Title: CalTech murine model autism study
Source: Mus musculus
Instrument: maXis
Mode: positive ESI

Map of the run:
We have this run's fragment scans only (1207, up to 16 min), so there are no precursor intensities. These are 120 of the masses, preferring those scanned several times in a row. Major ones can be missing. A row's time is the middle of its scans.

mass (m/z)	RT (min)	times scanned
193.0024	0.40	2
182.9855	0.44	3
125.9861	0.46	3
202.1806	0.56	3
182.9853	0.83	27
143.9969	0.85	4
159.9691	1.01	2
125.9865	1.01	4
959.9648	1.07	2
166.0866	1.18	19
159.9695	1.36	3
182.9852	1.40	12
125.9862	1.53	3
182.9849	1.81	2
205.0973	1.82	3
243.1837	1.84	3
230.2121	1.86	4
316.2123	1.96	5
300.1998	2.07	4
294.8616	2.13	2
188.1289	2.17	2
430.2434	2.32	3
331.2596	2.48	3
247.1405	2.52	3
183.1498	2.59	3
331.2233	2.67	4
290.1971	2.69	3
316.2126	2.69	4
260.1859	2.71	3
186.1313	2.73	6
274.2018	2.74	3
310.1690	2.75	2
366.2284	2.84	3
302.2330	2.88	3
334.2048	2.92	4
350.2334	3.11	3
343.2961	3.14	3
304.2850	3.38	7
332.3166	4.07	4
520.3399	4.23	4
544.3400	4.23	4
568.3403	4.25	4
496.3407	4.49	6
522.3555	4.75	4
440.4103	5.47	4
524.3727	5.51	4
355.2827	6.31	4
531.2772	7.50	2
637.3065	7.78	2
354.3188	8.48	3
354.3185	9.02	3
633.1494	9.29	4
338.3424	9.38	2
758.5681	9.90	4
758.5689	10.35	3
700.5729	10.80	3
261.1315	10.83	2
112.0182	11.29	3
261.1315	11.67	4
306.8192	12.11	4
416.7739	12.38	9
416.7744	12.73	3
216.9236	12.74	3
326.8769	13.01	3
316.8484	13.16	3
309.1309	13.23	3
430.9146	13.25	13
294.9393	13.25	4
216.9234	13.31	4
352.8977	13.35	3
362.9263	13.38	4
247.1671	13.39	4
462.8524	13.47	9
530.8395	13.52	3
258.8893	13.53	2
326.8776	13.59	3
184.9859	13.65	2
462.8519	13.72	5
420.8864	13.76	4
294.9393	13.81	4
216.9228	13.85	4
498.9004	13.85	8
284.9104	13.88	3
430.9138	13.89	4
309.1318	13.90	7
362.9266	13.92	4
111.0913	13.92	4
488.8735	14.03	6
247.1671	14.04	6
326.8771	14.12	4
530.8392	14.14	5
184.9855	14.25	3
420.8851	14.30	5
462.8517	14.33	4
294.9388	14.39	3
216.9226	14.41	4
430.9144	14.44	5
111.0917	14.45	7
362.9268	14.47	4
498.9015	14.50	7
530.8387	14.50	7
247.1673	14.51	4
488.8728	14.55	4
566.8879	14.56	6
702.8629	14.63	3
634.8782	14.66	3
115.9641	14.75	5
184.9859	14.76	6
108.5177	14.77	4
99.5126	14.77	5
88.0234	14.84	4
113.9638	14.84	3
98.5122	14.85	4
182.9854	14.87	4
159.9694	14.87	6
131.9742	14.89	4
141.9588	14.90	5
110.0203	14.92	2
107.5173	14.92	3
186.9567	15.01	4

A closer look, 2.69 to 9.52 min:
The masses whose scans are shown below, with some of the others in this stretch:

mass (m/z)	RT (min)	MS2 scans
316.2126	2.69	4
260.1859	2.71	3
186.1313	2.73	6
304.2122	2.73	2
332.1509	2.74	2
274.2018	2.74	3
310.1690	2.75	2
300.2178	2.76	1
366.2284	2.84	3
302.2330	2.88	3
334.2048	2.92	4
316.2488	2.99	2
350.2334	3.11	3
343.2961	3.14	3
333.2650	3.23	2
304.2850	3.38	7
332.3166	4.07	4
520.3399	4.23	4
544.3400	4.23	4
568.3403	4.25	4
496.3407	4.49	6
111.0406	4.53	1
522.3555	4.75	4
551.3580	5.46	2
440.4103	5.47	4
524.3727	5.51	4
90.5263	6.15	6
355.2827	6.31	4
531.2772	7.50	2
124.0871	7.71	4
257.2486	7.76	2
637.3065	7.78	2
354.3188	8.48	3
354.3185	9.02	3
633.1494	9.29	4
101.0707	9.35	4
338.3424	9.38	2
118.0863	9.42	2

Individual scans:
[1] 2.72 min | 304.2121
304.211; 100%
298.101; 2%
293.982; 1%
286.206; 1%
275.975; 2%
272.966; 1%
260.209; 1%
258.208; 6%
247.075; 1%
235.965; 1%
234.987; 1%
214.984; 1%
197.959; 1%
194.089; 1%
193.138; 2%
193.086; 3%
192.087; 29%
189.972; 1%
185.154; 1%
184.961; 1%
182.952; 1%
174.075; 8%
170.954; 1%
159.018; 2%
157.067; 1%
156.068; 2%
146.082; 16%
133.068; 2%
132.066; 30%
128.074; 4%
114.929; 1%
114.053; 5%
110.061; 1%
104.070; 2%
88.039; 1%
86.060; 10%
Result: Likely formula C15H29NO5 ([M+H]+, ion C15H30NO5+). Likely class: Carboxylic acids and derivatives.
Peak assignments: 86.060 = C4H8NO+; 104.070 = C4H10NO2+; 132.066 = C5H10NO3+; 146.082 = C6H12NO3+; 174.075 = C7H12NO4+; 192.087 = C7H14NO5+; 258.208 = C14H28NO3+; 304.211 = C15H30NO5+ (precursor)

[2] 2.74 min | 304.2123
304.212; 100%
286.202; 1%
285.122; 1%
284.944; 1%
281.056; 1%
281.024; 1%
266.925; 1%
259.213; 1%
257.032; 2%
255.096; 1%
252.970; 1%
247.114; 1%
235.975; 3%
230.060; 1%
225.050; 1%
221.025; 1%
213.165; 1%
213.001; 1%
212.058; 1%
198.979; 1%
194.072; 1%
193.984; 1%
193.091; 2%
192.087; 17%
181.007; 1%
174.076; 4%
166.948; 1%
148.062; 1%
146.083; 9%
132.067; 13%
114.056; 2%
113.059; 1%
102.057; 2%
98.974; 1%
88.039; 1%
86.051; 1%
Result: No confident formula. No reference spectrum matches.

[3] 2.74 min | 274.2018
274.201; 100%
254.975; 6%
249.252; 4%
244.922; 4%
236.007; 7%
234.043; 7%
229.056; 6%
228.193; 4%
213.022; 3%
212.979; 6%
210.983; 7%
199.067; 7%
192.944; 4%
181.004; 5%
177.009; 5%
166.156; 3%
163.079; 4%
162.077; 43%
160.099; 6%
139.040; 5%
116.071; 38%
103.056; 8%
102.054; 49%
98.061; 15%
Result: Likely formula C14H27NO4 ([M+H]+, ion C14H28NO4+). Likely class: Carboxylic acids and derivatives. A better scan would help confirm this.
Peak assignments: 98.061 = C5H8NO+; 102.054 = C4H8NO2+; 116.071 = C5H10NO2+; 162.077 = C6H12NO4+; 274.201 = C14H28NO4+ (precursor)

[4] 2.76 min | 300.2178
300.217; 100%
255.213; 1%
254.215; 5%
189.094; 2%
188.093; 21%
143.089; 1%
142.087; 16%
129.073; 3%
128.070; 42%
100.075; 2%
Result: Likely formula C16H29NO4 ([M+H]+, ion C16H30NO4+). Likely class: Carboxylic acids and derivatives.
Possible structures for C16H29NO4 [M+H]+ (probability): 4-(2-ethylhexoxy)-4-oxo-2-pyrrolidin-1-ylbutanoic acid, CCCCC(CC)COC(=O)CC(C(=O)O)N1CCCC1, p=0.22; CCCCC(CC)COC(=O)CCN1CCCC1C(=O)O (in silico), p=0.08; not listed, p=0.70
Peak assignments: 128.070 = C6H10NO2+; 142.087 = C7H12NO2+; 300.217 = C16H30NO4+ (precursor)

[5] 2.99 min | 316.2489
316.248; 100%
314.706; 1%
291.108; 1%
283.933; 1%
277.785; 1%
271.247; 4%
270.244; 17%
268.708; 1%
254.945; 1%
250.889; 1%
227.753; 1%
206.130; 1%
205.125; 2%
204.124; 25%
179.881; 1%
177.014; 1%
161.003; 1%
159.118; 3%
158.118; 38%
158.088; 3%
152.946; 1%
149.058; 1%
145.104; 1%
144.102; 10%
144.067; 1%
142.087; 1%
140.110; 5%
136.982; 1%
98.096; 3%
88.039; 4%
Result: Composition C17H34NO4+; not identified further. Likely class: Carboxylic acids and derivatives.
Peak assignments: 88.039 = C3H6NO2+; 98.096 = C6H12N+; 144.102 = C7H14NO2+; 158.118 = C8H16NO2+; 204.124 = C9H18NO4+; 270.244 = C16H32NO2+; 316.248 = C17H34NO4+ (precursor)

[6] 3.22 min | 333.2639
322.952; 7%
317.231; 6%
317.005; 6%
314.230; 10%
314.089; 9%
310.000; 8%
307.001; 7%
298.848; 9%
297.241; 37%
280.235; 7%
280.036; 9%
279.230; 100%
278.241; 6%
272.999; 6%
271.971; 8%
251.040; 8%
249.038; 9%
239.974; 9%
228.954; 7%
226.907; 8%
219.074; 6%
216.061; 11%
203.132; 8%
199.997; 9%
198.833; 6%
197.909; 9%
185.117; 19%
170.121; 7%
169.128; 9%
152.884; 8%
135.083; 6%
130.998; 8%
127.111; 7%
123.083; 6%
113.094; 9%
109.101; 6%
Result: Composition C18H37O5+; not identified further. Likely class: Fatty Acyls.
Possible structures for C18H36O5 [M+H]+ (probability): Isophloionolic acid, O=C(O)CCCCCCCC(O)C(O)CCCCCCCCO, p=0.08; 9,10,12-trihydroxyoctadecanoic acid, CCCCCCC(O)CC(O)C(O)CCCCCCCC(=O)O, p=0.06; 9,10,13-trihydroxystearic acid, CCCCCC(O)CCC(O)C(O)CCCCCCCC(=O)O, p=0.06; not listed, p=0.80
Peak assignments: 109.101 = C8H13+; 127.111 = C8H15O+; 279.230 = C18H31O2+; 297.241 = C18H33O3+; 317.231 = C17H33O5+

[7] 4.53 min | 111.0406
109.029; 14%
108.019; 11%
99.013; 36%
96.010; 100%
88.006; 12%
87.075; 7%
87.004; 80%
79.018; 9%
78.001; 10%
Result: No confident formula. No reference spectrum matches.

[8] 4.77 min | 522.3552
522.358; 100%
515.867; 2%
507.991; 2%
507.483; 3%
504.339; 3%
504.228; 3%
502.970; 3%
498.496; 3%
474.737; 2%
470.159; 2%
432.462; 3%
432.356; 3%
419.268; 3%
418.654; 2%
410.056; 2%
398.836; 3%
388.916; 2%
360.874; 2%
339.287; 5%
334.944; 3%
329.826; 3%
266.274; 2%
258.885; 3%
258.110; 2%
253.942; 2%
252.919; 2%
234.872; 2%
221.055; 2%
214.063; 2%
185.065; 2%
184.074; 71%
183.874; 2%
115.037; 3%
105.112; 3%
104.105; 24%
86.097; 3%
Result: Fragments are those of a lysophosphatidylcholine. Mass fits LPC 18:1, C26H52NO7P, as [M+H]+.
Peak assignments: 86.097 = C5H12N+; 104.105 = C5H14NO+; 339.287 = C21H39O3+; 419.268 = C25H40O3P+; 432.356 = C24H51NO3P+; 522.358 = C26H53NO7P+ (precursor)

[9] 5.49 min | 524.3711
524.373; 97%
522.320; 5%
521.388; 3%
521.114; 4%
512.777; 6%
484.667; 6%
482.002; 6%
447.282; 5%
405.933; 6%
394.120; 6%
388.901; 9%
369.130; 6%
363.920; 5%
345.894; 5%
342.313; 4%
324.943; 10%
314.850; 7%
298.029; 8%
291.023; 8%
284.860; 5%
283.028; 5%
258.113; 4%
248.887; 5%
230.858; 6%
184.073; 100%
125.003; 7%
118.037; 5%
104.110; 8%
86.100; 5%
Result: Composition C26H55NO7P+; not identified further. Likely class: Glycerophospholipids.
Peak assignments: 184.073 = C5H15NO4P+; 342.313 = C24H40N+; 524.373 = C26H55NO7P+ (precursor)

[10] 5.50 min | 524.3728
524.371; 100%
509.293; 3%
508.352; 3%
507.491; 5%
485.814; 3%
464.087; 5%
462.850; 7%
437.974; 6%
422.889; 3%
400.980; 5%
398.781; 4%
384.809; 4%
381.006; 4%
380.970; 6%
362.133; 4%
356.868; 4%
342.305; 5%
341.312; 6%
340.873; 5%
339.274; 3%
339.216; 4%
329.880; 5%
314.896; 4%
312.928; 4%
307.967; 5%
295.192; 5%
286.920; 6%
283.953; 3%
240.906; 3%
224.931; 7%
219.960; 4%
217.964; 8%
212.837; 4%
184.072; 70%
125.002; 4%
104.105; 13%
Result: Composition C26H55NO7P+; not identified further. Likely class: Glycerophospholipids.
Peak assignments: 184.072 = C5H15NO4P+; 524.371 = C26H55NO7P+ (precursor)

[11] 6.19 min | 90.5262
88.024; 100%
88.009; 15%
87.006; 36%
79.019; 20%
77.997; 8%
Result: No confident formula. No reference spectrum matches.

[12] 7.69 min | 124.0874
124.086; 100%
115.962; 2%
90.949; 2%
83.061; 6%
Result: Composition C6H10N3+; not identified further.
Peak assignments: 83.061 = C4H7N2+; 124.086 = C6H10N3+ (precursor)

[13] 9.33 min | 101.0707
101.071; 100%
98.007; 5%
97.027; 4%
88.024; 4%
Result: Likely formula C4H8N2O ([M+H]+, ion C4H9N2O+).

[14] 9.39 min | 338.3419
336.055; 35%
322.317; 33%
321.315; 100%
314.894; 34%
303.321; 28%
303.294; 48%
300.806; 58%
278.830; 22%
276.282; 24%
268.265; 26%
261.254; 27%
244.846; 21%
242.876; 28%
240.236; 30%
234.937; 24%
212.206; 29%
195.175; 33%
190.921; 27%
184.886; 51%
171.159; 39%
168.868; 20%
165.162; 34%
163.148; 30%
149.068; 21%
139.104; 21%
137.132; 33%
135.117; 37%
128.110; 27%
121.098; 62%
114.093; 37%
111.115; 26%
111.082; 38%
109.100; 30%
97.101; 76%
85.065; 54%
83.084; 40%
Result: Neutral losses: NH3 to 321.315. No confident formula. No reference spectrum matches.

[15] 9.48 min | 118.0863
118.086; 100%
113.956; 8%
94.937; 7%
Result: Best ion formula, uncertain: C5H12NO2+. A better scan would help confirm this.

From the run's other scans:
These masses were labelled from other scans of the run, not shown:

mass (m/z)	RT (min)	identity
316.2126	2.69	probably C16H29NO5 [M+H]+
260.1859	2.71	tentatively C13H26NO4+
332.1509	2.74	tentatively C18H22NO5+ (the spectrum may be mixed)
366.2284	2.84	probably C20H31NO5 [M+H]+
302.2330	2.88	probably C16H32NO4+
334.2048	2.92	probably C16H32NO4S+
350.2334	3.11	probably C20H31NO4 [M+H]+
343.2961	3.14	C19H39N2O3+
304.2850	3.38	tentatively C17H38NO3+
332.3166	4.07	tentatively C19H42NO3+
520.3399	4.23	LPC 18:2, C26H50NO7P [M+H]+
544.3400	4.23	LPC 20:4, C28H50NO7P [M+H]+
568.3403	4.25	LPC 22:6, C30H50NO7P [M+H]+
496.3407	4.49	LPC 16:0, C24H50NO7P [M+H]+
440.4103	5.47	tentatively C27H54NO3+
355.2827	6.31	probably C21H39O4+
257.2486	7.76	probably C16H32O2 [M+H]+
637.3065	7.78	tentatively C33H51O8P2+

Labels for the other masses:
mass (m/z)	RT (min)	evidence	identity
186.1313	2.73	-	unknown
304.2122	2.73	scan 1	probably C15H29NO5 [M+H]+
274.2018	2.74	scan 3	probably C14H27NO4 [M+H]+
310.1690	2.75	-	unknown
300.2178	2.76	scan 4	probably C16H29NO4 [M+H]+
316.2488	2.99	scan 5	C17H34NO4+
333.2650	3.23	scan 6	C18H37O5+
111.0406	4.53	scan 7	unknown
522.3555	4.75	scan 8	LPC 18:1, C26H52NO7P [M+H]+
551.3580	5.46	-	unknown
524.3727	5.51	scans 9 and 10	C26H55NO7P+
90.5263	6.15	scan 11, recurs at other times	unknown (perhaps background, or a peak's tail)
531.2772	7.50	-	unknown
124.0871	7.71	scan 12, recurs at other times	C6H10N3+ (perhaps background, or a peak's tail)
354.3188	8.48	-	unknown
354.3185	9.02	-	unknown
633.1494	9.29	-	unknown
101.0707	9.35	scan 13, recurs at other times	probably C4H8N2O [M+H]+ (perhaps background, or a peak's tail)
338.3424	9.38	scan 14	unknown
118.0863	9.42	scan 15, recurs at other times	tentatively C5H12NO2+ (perhaps background, or a peak's tail)